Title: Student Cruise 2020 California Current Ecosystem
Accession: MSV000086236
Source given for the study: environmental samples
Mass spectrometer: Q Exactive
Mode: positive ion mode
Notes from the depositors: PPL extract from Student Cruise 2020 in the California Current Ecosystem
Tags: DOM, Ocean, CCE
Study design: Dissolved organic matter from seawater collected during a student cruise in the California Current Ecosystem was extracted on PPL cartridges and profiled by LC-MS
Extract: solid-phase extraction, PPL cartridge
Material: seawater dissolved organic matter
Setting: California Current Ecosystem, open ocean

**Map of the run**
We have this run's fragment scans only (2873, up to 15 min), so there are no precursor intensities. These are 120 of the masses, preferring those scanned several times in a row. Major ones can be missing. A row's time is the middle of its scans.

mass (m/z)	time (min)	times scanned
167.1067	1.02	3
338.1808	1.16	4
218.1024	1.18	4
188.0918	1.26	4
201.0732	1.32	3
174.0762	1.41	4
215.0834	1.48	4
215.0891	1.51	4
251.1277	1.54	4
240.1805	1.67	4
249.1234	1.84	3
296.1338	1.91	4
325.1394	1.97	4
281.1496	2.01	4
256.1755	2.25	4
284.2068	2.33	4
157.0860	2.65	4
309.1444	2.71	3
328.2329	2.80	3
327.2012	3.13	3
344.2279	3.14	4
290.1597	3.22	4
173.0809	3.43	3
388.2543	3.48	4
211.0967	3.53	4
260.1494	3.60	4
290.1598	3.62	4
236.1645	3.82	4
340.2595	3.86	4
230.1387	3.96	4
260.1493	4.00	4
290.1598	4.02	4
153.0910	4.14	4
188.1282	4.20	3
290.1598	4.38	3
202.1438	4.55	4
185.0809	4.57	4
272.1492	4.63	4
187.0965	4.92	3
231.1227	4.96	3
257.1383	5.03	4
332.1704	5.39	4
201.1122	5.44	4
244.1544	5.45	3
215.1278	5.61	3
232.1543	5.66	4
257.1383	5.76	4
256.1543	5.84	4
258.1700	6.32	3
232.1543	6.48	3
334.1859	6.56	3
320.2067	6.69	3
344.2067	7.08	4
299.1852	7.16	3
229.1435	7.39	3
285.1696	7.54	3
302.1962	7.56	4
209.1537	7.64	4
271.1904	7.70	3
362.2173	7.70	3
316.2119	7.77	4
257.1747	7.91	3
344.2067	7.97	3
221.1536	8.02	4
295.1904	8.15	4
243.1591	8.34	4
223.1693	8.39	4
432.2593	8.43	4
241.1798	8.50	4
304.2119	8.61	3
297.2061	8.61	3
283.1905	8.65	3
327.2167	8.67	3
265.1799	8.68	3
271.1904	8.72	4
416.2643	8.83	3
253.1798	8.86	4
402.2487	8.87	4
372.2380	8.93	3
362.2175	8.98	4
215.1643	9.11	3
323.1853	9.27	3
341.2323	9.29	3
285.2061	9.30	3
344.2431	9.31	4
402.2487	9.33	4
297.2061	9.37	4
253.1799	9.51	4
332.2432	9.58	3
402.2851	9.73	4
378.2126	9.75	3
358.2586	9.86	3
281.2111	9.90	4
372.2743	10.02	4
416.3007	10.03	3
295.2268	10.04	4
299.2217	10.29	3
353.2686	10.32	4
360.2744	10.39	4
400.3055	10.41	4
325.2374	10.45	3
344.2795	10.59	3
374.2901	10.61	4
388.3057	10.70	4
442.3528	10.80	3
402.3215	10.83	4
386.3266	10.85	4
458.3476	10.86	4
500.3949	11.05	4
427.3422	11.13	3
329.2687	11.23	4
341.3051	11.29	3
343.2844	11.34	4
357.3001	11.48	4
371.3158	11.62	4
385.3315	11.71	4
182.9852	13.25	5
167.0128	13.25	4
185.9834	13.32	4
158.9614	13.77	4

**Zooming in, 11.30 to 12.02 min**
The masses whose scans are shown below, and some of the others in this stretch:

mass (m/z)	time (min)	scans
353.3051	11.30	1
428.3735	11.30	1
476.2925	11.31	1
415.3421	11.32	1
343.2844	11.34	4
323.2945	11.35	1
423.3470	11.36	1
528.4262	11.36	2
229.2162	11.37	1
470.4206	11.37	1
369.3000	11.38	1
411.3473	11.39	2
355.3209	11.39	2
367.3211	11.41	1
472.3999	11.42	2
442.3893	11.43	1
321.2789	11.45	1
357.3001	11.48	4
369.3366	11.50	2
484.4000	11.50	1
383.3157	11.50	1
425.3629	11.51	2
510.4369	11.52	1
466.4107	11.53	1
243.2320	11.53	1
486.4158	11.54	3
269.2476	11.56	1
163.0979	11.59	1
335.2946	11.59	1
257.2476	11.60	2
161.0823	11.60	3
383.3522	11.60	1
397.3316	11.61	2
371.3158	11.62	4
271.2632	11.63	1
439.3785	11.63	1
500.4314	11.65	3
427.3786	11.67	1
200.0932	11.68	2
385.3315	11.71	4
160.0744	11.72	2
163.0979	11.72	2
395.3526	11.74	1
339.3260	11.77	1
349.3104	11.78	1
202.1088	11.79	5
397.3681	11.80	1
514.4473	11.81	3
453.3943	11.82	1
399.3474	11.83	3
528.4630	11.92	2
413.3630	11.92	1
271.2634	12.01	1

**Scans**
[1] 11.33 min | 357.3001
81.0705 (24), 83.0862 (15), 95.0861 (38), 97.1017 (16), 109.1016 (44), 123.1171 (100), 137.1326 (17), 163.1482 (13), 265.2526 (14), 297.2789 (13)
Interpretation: Ion C21H41O4+, likely [M+H]+ of C21H40O4; structure open.
Peaks:
- 297.2789 = C19H37O2+ loss of C2H4O2
- 265.2526 = C18H33O+ loss of C3H8O3
- 163.1482 = C12H19+
- 137.1326 = C10H17+
- 109.1016 = C8H13+
- 97.1017 = C7H13+
- 95.0861 = C7H11+
- 83.0862 = C6H11+
- 81.0705 = C6H9+

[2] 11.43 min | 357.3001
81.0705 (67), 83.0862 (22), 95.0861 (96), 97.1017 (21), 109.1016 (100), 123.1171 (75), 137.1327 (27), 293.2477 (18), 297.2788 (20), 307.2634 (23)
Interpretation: Ion C21H41O4+, likely [M+H]+ of C21H40O4; structure open.
Peaks:
- 307.2634 = C20H35O2+
- 297.2788 = C19H37O2+ loss of C2H4O2
- 293.2477 = C19H33O2+
- 137.1327 = C10H17+
- 109.1016 = C8H13+
- 97.1017 = C7H13+
- 95.0861 = C7H11+
- 83.0862 = C6H11+
- 81.0705 = C6H9+

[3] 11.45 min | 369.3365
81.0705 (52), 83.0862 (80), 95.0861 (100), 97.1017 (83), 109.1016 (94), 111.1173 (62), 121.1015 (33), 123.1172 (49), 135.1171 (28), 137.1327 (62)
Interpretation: Level 3: related to FA 18:1 ethyl ester, with +C3H6O (+58.0419 Da). 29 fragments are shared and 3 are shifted. Likely C23H44O3, observed as [M+H]+. The scaffold is a hypothesis.
Peaks:
- 137.1327 = C10H17+
- 111.1173 = C8H15+
- 109.1016 = C8H13+
- 97.1017 = C7H13+
- 95.0861 = C7H11+
- 83.0862 = C6H11+
- 81.0705 = C6H9+

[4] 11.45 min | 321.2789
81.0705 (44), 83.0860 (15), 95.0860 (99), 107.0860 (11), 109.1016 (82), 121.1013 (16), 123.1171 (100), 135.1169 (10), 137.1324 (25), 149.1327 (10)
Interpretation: Comes out with scan 1, and the two masses fit one molecule, C21H40O4, as [M+H]+ there and [M+H-2H2O]+ here. So this ion is probably C21H37O2+.
Peaks:
- 149.1327 = C11H17+
- 137.1324 = C10H17+
- 109.1016 = C8H13+
- 107.0860 = C8H11+
- 95.0860 = C7H11+
- 83.0860 = C6H11+
- 81.0705 = C6H9+

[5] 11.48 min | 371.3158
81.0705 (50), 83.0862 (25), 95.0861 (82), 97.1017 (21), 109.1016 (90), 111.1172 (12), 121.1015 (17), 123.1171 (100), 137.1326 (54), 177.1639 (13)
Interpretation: Ion C22H43O4+, likely [M+H]+ of C22H42O4; structure open.
Peaks:
- 177.1639 = C13H21+
- 137.1326 = C10H17+
- 111.1172 = C8H15+
- 109.1016 = C8H13+
- 97.1017 = C7H13+
- 95.0861 = C7H11+
- 83.0862 = C6H11+
- 81.0705 = C6H9+

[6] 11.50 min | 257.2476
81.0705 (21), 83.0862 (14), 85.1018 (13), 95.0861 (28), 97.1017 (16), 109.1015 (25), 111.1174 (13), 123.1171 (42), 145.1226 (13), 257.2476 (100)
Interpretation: Ion formula C16H33O2+; adduct and structure open.
Peaks:
- 257.2476 = C16H33O2+ (precursor)
- 145.1226 = C8H17O2+
- 111.1174 = C8H15+
- 109.1015 = C8H13+
- 97.1017 = C7H13+
- 95.0861 = C7H11+
- 85.1018 = C6H13+
- 83.0862 = C6H11+
- 81.0705 = C6H9+

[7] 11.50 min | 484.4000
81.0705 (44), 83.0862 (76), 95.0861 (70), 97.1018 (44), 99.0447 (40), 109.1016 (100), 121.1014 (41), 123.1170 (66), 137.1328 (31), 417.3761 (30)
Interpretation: Tentative composition C28H54NO5+.
Peaks:
- 137.1328 = C10H17+
- 109.1016 = C8H13+
- 99.0447 = C5H7O2+
- 97.1018 = C7H13+
- 95.0861 = C7H11+
- 83.0862 = C6H11+
- 81.0705 = C6H9+

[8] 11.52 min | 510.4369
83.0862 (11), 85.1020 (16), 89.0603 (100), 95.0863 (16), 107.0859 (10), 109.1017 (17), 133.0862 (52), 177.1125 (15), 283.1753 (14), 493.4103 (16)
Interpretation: Ion C27H60NO7+, likely [M+NH4]+ of C27H56O7; structure open. Likely class: Organooxygen compounds.
Structure candidates for C27H56O7 [M+NH4]+, most likely first:
- CCCCCCCCCCCCCCCOCCOCCOCCOCCOCCOCCO: 0.52
- other: 0.48
Peaks:
- 493.4103 = C27H57O7+ loss of NH3
- 283.1753 = C12H27O7+
- 109.1017 = C8H13+
- 107.0859 = C8H11+
- 95.0863 = C7H11+
- 85.1020 = C6H13+
- 83.0862 = C6H11+

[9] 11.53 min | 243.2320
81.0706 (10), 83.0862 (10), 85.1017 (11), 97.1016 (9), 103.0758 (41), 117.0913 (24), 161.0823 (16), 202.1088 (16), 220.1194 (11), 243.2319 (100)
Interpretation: Ion C15H31O2+, likely [M+H]+ of C15H30O2; structure open. Likely class: Fatty Acyls.
Structure candidates for C15H30O2 [M+H]+, most likely first:
- Methyl tetradecanoate, CCCCCCCCCCCCCC(=O)OC: 0.13
- other: 0.87
Peaks:
- 243.2319 = C15H31O2+ (precursor)
- 117.0913 = C6H13O2+
- 103.0758 = C5H11O2+
- 97.1016 = C7H13+
- 85.1017 = C6H13+
- 83.0862 = C6H11+
- 81.0706 = C6H9+

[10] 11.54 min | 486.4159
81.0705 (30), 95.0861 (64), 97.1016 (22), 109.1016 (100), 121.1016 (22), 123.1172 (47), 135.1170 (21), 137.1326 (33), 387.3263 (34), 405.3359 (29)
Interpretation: Ion formula C28H56NO5+; adduct and structure open.
Peaks:
- 387.3263 = C26H43O2+
- 137.1326 = C10H17+
- 109.1016 = C8H13+
- 97.1016 = C7H13+
- 95.0861 = C7H11+
- 81.0705 = C6H9+

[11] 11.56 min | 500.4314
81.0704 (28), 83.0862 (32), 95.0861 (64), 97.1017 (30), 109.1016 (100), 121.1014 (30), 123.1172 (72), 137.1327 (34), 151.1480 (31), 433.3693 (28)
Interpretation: Ion C29H58NO5+, likely [M+NH4]+ of C29H54O5; structure open.
Peaks:
- 433.3693 = C28H49O3+
- 151.1480 = C11H19+
- 137.1327 = C10H17+
- 109.1016 = C8H13+
- 97.1017 = C7H13+
- 95.0861 = C7H11+
- 83.0862 = C6H11+
- 81.0704 = C6H9+

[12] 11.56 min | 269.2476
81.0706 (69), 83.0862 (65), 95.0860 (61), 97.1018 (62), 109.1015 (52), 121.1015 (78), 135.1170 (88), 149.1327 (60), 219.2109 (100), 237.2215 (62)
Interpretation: Ion formula C17H33O2+; adduct and structure open.
Structure candidates for C17H34O3 [M+H-H2O]+, most likely first:
- methyl 7-hydroxyhexadecanoate, CCCCCCCCCC(O)CCCCCC(=O)OC: 0.07
- methyl 10-hydroxyhexadecanoate, CCCCCCC(O)CCCCCCCCC(=O)OC: 0.07
- methyl 8-hydroxyhexadecanoate, CCCCCCCCC(O)CCCCCCC(=O)OC: 0.06
- methyl 6-hydroxyhexadecanoate, CCCCCCCCCCC(O)CCCCC(=O)OC: 0.05
- methyl 9-hydroxyhexadecanoate, CCCCCCCC(O)CCCCCCCC(=O)OC: 0.03
- other: 0.72
Peaks:
- 237.2215 = C16H29O+ loss of CH4O
- 219.2109 = C16H27+
- 109.1015 = C8H13+
- 97.1018 = C7H13+
- 95.0860 = C7H11+
- 83.0862 = C6H11+
- 81.0706 = C6H9+

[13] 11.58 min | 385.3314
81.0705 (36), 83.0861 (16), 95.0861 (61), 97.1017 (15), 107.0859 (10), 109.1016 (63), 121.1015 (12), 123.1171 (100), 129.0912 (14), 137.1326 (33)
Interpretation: Ion C23H45O4+, likely [M+H]+ of C23H44O4; structure open.
Peaks:
- 137.1326 = C10H17+
- 129.0912 = C7H13O2+
- 109.1016 = C8H13+
- 107.0859 = C8H11+
- 97.1017 = C7H13+
- 95.0861 = C7H11+
- 83.0861 = C6H11+
- 81.0705 = C6H9+

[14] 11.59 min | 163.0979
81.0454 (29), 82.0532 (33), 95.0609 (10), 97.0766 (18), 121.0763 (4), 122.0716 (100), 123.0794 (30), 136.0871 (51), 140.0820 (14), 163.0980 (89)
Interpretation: Ion formula C8H11N4+; adduct and structure open.
Peaks:
- 163.0980 = C8H11N4+ (precursor)
- 136.0871 = C7H10N3+ loss of HCN
- 122.0716 = C6H8N3+ loss of C2H3N
- 121.0763 = C7H9N2+ loss of CH2N2
- 97.0766 = C5H9N2+ loss of C3H2N2
- 95.0609 = C5H7N2+ loss of C3H4N2
- 81.0454 = C4H5N2+ loss of C4H6N2

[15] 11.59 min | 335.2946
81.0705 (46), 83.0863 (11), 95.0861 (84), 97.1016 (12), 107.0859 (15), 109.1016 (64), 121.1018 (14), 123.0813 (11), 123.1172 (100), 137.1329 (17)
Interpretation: Comes out with scan 5, and the two masses fit one molecule, C22H42O4, as [M+H]+ there and [M+H-2H2O]+ here. That would make the ion C22H39O2+.
Peaks:
- 137.1329 = C10H17+
- 109.1016 = C8H13+
- 107.0859 = C8H11+
- 97.1016 = C7H13+
- 95.0861 = C7H11+
- 83.0863 = C6H11+
- 81.0705 = C6H9+

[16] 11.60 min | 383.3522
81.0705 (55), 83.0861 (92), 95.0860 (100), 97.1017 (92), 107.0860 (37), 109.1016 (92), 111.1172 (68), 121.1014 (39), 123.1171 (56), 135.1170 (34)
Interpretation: A weak lead: FA 24:1;O, C24H46O3, [M+H]+.
Peaks:
- 111.1172 = C8H15+
- 109.1016 = C8H13+
- 107.0860 = C8H11+
- 97.1017 = C7H13+
- 95.0860 = C7H11+
- 83.0861 = C6H11+
- 81.0705 = C6H9+

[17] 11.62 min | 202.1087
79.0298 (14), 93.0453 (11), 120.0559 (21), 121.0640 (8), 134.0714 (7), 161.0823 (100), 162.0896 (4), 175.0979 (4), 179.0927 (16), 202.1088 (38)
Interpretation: Ion formula C10H12N5+; adduct and structure open.
Peaks:
- 202.1088 = C10H12N5+ (precursor)
- 175.0979 = C9H11N4+ loss of HCN
- 161.0823 = C8H9N4+ loss of C2H3N
- 134.0714 = C7H8N3+ loss of C3H4N2
- 120.0559 = C6H6N3+ loss of C4H6N2
- 93.0453 = C5H5N2+
- 79.0298 = C4H3N2+

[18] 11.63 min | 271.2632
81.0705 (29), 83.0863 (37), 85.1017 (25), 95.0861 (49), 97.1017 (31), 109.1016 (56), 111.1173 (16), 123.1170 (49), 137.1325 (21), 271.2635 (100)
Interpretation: Ion C17H35O2+, likely [M+H]+ of C17H34O2; structure open.
Peaks:
- 271.2635 = C17H35O2+ (precursor)
- 137.1325 = C10H17+
- 111.1173 = C8H15+
- 109.1016 = C8H13+
- 97.1017 = C7H13+
- 95.0861 = C7H11+
- 85.1017 = C6H13+
- 83.0863 = C6H11+
- 81.0705 = C6H9+

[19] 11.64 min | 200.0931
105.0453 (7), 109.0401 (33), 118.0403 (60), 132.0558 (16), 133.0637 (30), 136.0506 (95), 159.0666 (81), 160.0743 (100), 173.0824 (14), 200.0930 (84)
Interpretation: Ion formula C10H10N5+; adduct and structure open.
Peaks:
- 200.0930 = C10H10N5+ (precursor)
- 173.0824 = C9H9N4+ loss of HCN
- 160.0743 = C8H8N4+•
- 159.0666 = C8H7N4+ loss of C2H3N
- 133.0637 = C7H7N3+•
- 132.0558 = C7H6N3+ loss of C3H4N2
- 118.0403 = C6H4N3+ loss of C4H6N2
- 105.0453 = C6H5N2+ loss of C4H5N3

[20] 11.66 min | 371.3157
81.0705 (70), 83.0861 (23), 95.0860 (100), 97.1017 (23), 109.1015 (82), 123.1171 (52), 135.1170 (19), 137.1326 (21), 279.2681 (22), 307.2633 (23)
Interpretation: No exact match. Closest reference: MG 18:2 ([M+H]+ 355.2843), shifted by +16.0313 (+CH4). 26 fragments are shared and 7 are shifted. Likely C22H42O4, observed as [M+H]+. The scaffold is a hypothesis.
Peaks:
- 137.1326 = C10H17+
- 109.1015 = C8H13+
- 97.1017 = C7H13+
- 95.0860 = C7H11+
- 83.0861 = C6H11+
- 81.0705 = C6H9+

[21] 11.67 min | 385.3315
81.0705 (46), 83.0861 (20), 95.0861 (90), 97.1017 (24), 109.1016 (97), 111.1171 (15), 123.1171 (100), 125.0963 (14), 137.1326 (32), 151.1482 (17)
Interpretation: Ion C23H45O4+, likely [M+H]+ of C23H44O4; structure open.
Peaks:
- 151.1482 = C11H19+
- 137.1326 = C10H17+
- 111.1171 = C8H15+
- 109.1016 = C8H13+
- 97.1017 = C7H13+
- 95.0861 = C7H11+
- 83.0861 = C6H11+
- 81.0705 = C6H9+

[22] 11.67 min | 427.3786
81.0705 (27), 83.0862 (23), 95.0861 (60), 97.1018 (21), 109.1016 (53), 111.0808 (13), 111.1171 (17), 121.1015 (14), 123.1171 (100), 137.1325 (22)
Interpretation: C26H51O4+ fits the precursor's mass; [M+H]+ of C26H50O4. Structure not assigned.
Peaks:
- 137.1325 = C10H17+
- 111.1171 = C8H15+
- 111.0808 = C7H11O+
- 109.1016 = C8H13+
- 97.1018 = C7H13+
- 95.0861 = C7H11+
- 83.0862 = C6H11+
- 81.0705 = C6H9+

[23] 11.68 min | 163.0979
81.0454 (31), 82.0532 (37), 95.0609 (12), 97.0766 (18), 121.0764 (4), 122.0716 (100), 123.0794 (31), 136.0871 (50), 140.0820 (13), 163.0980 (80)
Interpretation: Ion formula C8H11N4+; adduct and structure open.
Peaks:
- 163.0980 = C8H11N4+ (precursor)
- 136.0871 = C7H10N3+ loss of HCN
- 122.0716 = C6H8N3+ loss of C2H3N
- 121.0764 = C7H9N2+ loss of CH2N2
- 97.0766 = C5H9N2+ loss of C3H2N2
- 95.0609 = C5H7N2+ loss of C3H4N2
- 81.0454 = C4H5N2+ loss of C4H6N2

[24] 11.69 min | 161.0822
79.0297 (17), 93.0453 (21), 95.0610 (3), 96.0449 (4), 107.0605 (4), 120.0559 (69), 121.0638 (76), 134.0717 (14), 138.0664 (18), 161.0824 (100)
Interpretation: Ion formula C8H9N4+; adduct and structure open.
Peaks:
- 161.0824 = C8H9N4+ (precursor)
- 134.0717 = C7H8N3+ loss of HCN
- 121.0638 = C6H7N3+•
- 120.0559 = C6H6N3+ loss of C2H3N
- 107.0605 = C6H7N2+ loss of C2H2N2
- 95.0610 = C5H7N2+ loss of C3H2N2
- 93.0453 = C5H5N2+ loss of C3H4N2
- 79.0297 = C4H3N2+ loss of C4H6N2

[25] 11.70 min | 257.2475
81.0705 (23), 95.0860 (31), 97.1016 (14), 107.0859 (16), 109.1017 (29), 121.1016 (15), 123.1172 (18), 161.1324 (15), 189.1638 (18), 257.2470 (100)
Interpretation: Ion formula C16H33O2+; adduct and structure open.
Peaks:
- 257.2470 = C16H33O2+ (precursor)
- 109.1017 = C8H13+
- 107.0859 = C8H11+
- 97.1016 = C7H13+
- 95.0860 = C7H11+
- 81.0705 = C6H9+

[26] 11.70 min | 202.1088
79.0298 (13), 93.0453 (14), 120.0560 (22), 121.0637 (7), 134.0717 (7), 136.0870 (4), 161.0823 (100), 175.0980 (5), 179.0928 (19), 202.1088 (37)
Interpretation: Ion formula C10H12N5+; adduct and structure open.
Peaks:
- 202.1088 = C10H12N5+ (precursor)
- 175.0980 = C9H11N4+ loss of HCN
- 161.0823 = C8H9N4+ loss of C2H3N
- 134.0717 = C7H8N3+ loss of C3H4N2
- 120.0560 = C6H6N3+ loss of C4H6N2
- 93.0453 = C5H5N2+
- 79.0298 = C4H3N2+

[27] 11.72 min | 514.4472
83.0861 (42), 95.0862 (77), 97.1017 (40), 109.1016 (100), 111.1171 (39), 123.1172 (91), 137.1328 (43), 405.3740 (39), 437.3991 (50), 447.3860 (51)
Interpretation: The ion is best explained as C30H60NO5+.
Peaks:
- 447.3860 = C29H51O3+
- 437.3991 = C28H53O3+ loss of C2H7NO2
- 405.3740 = C27H49O2+
- 137.1328 = C10H17+
- 111.1171 = C8H15+
- 109.1016 = C8H13+
- 97.1017 = C7H13+
- 95.0862 = C7H11+
- 83.0861 = C6H11+

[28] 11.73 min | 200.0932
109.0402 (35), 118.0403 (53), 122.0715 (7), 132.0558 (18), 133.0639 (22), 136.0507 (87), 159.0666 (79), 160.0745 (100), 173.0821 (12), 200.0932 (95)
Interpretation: Ion formula C10H10N5+; adduct and structure open.
Peaks:
- 200.0932 = C10H10N5+ (precursor)
- 173.0821 = C9H9N4+ loss of HCN
- 160.0745 = C8H8N4+•
- 159.0666 = C8H7N4+ loss of C2H3N
- 133.0639 = C7H7N3+•
- 132.0558 = C7H6N3+ loss of C3H4N2
- 122.0715 = C6H8N3+ loss of C4H2N2
- 118.0403 = C6H4N3+ loss of C4H6N2

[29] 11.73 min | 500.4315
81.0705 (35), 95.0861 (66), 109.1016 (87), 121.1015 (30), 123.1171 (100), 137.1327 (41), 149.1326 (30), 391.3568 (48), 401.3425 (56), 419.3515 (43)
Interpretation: Ion C29H58NO5+, likely [M+NH4]+ of C29H54O5; structure open.
Peaks:
- 401.3425 = C27H45O2+
- 149.1326 = C11H17+
- 137.1327 = C10H17+
- 109.1016 = C8H13+
- 95.0861 = C7H11+
- 81.0705 = C6H9+

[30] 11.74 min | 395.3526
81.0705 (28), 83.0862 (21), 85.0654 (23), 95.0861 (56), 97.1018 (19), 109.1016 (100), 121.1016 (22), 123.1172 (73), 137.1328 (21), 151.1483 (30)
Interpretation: Ion formula C25H47O3+; adduct and structure open.
Peaks:
- 151.1483 = C11H19+
- 137.1328 = C10H17+
- 109.1016 = C8H13+
- 97.1018 = C7H13+
- 95.0861 = C7H11+
- 85.0654 = C5H9O+
- 83.0862 = C6H11+
- 81.0705 = C6H9+

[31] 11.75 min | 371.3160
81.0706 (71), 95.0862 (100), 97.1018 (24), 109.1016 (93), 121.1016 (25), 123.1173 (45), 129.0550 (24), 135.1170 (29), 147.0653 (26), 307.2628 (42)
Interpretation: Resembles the [M+H]+ spectrum of MG 18:2 (m/z 355.2843); the precursor differs by +CH4. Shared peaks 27, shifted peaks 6. Ion C22H43O4+, neutral C22H42O4. The formula is firmer than the structure.
Peaks:
- 109.1016 = C8H13+
- 97.1018 = C7H13+
- 95.0862 = C7H11+
- 81.0706 = C6H9+

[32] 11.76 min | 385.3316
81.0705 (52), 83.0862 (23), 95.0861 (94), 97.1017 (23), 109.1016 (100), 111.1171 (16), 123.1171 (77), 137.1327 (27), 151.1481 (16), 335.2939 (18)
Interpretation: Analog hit: MG 18:2 | [M+H]+ | delta +30.0470 | +C2H6. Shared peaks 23, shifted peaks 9. That gives C23H44O4 ([M+H]+). The scaffold is a hypothesis.
Peaks:
- 151.1481 = C11H19+
- 137.1327 = C10H17+
- 111.1171 = C8H15+
- 109.1016 = C8H13+
- 97.1017 = C7H13+
- 95.0861 = C7H11+
- 83.0862 = C6H11+
- 81.0705 = C6H9+

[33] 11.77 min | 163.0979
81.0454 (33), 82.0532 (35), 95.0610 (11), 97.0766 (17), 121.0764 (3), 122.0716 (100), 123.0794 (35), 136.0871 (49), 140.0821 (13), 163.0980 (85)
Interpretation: Ion formula C8H11N4+; adduct and structure open.
Peaks:
- 163.0980 = C8H11N4+ (precursor)
- 136.0871 = C7H10N3+ loss of HCN
- 122.0716 = C6H8N3+ loss of C2H3N
- 97.0766 = C5H9N2+ loss of C3H2N2
- 95.0610 = C5H7N2+ loss of C3H4N2
- 81.0454 = C4H5N2+ loss of C4H6N2

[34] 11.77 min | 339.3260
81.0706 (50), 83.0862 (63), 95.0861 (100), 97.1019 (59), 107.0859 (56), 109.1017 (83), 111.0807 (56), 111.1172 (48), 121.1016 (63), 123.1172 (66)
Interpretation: Ion C22H43O2+, likely [M+H]+ of C22H42O2; structure open.
Peaks:
- 111.1172 = C8H15+
- 111.0807 = C7H11O+
- 109.1017 = C8H13+
- 107.0859 = C8H11+
- 97.1019 = C7H13+
- 95.0861 = C7H11+
- 83.0862 = C6H11+
- 81.0706 = C6H9+

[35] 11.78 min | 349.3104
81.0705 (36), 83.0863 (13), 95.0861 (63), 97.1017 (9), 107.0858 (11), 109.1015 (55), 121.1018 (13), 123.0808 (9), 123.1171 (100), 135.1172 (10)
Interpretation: Elutes with scan 13, and together they fit one molecule, C23H44O4, as [M+H]+ there and [M+H-2H2O]+ here. So this ion is probably C23H41O2+.
Peaks:
- 109.1015 = C8H13+
- 107.0858 = C8H11+
- 97.1017 = C7H13+
- 95.0861 = C7H11+
- 83.0863 = C6H11+
- 81.0705 = C6H9+

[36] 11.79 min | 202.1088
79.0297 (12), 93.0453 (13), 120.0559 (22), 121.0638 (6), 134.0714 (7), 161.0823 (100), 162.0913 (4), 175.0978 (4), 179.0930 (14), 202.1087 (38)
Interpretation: Ion formula C10H12N5+; adduct and structure open.
Peaks:
- 202.1087 = C10H12N5+ (precursor)
- 175.0978 = C9H11N4+ loss of HCN
- 161.0823 = C8H9N4+ loss of C2H3N
- 134.0714 = C7H8N3+ loss of C3H4N2
- 120.0559 = C6H6N3+ loss of C4H6N2
- 93.0453 = C5H5N2+
- 79.0297 = C4H3N2+

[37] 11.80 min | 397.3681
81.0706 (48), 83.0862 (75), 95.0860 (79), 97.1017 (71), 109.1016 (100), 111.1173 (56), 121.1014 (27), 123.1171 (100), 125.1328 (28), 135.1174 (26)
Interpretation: Ion C25H49O3+, likely [M+H]+ of C25H48O3; structure open.
Peaks:
- 125.1328 = C9H17+
- 111.1173 = C8H15+
- 109.1016 = C8H13+
- 97.1017 = C7H13+
- 95.0860 = C7H11+
- 83.0862 = C6H11+
- 81.0706 = C6H9+

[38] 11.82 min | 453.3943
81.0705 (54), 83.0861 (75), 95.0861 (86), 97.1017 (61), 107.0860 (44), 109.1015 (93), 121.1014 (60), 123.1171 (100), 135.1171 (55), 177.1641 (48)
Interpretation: Ion C28H53O4+, likely [M+H]+ of C28H52O4; structure open.
Peaks:
- 177.1641 = C13H21+
- 109.1015 = C8H13+
- 107.0860 = C8H11+
- 97.1017 = C7H13+
- 95.0861 = C7H11+
- 83.0861 = C6H11+
- 81.0705 = C6H9+

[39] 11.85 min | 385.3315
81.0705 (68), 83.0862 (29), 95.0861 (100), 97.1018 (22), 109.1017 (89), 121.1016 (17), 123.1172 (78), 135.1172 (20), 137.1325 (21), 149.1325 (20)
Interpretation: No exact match. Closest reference: MG 18:2 ([M+H]+ 355.2843), shifted by +30.0470 (+C2H6). (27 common, 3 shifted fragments) That gives C23H44O4 ([M+H]+). The scaffold is a hypothesis.
Peaks:
- 149.1325 = C11H17+
- 137.1325 = C10H17+
- 109.1017 = C8H13+
- 97.1018 = C7H13+
- 95.0861 = C7H11+
- 83.0862 = C6H11+
- 81.0705 = C6H9+

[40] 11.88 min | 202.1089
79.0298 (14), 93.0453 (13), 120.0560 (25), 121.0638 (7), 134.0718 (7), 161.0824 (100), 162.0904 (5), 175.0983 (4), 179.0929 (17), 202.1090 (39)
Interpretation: Ion formula C10H12N5+; adduct and structure open.
Peaks:
- 202.1090 = C10H12N5+ (precursor)
- 175.0983 = C9H11N4+ loss of HCN
- 161.0824 = C8H9N4+ loss of C2H3N
- 134.0718 = C7H8N3+ loss of C3H4N2
- 120.0560 = C6H6N3+ loss of C4H6N2
- 93.0453 = C5H5N2+
- 79.0298 = C4H3N2+

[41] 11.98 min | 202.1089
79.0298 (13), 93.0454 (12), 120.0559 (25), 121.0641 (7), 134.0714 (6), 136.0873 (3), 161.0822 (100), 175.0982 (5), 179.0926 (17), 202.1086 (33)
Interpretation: Ion formula C10H12N5+; adduct and structure open.
Peaks:
- 202.1086 = C10H12N5+ (precursor)
- 175.0982 = C9H11N4+ loss of HCN
- 161.0822 = C8H9N4+ loss of C2H3N
- 134.0714 = C7H8N3+ loss of C3H4N2
- 120.0559 = C6H6N3+ loss of C4H6N2
- 93.0454 = C5H5N2+
- 79.0298 = C4H3N2+

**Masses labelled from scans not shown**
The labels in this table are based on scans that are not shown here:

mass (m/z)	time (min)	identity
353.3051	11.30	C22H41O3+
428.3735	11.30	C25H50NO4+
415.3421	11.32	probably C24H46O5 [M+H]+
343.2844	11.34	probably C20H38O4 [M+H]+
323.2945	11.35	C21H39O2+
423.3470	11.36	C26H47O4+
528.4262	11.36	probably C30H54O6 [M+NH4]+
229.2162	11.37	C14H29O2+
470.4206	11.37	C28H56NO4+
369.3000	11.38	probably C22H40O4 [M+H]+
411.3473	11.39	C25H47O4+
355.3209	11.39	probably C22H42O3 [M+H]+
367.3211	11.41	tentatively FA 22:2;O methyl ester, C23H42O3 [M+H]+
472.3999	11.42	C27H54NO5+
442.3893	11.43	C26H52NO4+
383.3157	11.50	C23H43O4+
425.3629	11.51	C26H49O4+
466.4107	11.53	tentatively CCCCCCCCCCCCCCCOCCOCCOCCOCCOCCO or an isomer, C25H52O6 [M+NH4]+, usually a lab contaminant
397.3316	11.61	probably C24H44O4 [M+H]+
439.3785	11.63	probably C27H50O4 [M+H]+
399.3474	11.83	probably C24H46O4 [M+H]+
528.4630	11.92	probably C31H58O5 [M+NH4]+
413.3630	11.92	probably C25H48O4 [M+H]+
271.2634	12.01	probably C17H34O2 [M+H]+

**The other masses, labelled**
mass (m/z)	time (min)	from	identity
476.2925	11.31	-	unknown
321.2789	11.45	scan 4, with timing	probably [M+H-2H2O]+ of the molecule that gives 357.3001 (C21H40O4)
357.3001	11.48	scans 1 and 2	probably C21H40O4 [M+H]+
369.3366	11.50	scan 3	probably C23H44O3 [M+H]+
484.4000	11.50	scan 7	tentatively C28H54NO5+
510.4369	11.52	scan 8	probably C27H56O7 [M+NH4]+
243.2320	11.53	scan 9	probably C15H30O2 [M+H]+
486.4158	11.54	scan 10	C28H56NO5+
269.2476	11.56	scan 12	C17H33O2+
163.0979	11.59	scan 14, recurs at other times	C8H11N4+ (perhaps background, or a peak's tail)
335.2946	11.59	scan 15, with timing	probably [M+H-2H2O]+ of the molecule that gives 371.3158 (C22H42O4)
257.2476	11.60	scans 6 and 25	C16H33O2+
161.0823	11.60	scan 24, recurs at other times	C8H9N4+ (perhaps background, or a peak's tail)
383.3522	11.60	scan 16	tentatively FA 24:1;O, C24H46O3 [M+H]+
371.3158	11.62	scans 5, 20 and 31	probably C22H42O4 [M+H]+
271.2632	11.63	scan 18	probably C17H34O2 [M+H]+
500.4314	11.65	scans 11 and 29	probably C29H54O5 [M+NH4]+
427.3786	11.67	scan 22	probably C26H50O4 [M+H]+
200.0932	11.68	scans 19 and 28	C10H10N5+
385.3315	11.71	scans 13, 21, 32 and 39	probably C23H44O4 [M+H]+
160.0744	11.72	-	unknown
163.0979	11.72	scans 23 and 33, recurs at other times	C8H11N4+ (perhaps background, or a peak's tail)
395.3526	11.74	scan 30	C25H47O3+
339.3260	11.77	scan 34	probably C22H42O2 [M+H]+
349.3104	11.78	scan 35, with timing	probably [M+H-2H2O]+ of the molecule that gives 385.3315 (C23H44O4)
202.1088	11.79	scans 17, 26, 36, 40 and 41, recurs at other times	C10H12N5+ (perhaps background, or a peak's tail)
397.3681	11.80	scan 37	probably C25H48O3 [M+H]+
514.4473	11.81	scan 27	C30H60NO5+
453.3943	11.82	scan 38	probably C28H52O4 [M+H]+

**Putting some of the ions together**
- At 11.48 min, 2 masses probably come from one molecule, C21H40O4: 357.3001 [M+H]+ and 321.2789 [M+H-2H2O]+.
- At 11.62 min, 2 masses probably come from one molecule, C22H42O4: 371.3158 [M+H]+ and 335.2946 [M+H-2H2O]+.
- At 11.71 min, 2 masses probably come from one molecule, C23H44O4: 385.3315 [M+H]+ and 349.3104 [M+H-2H2O]+.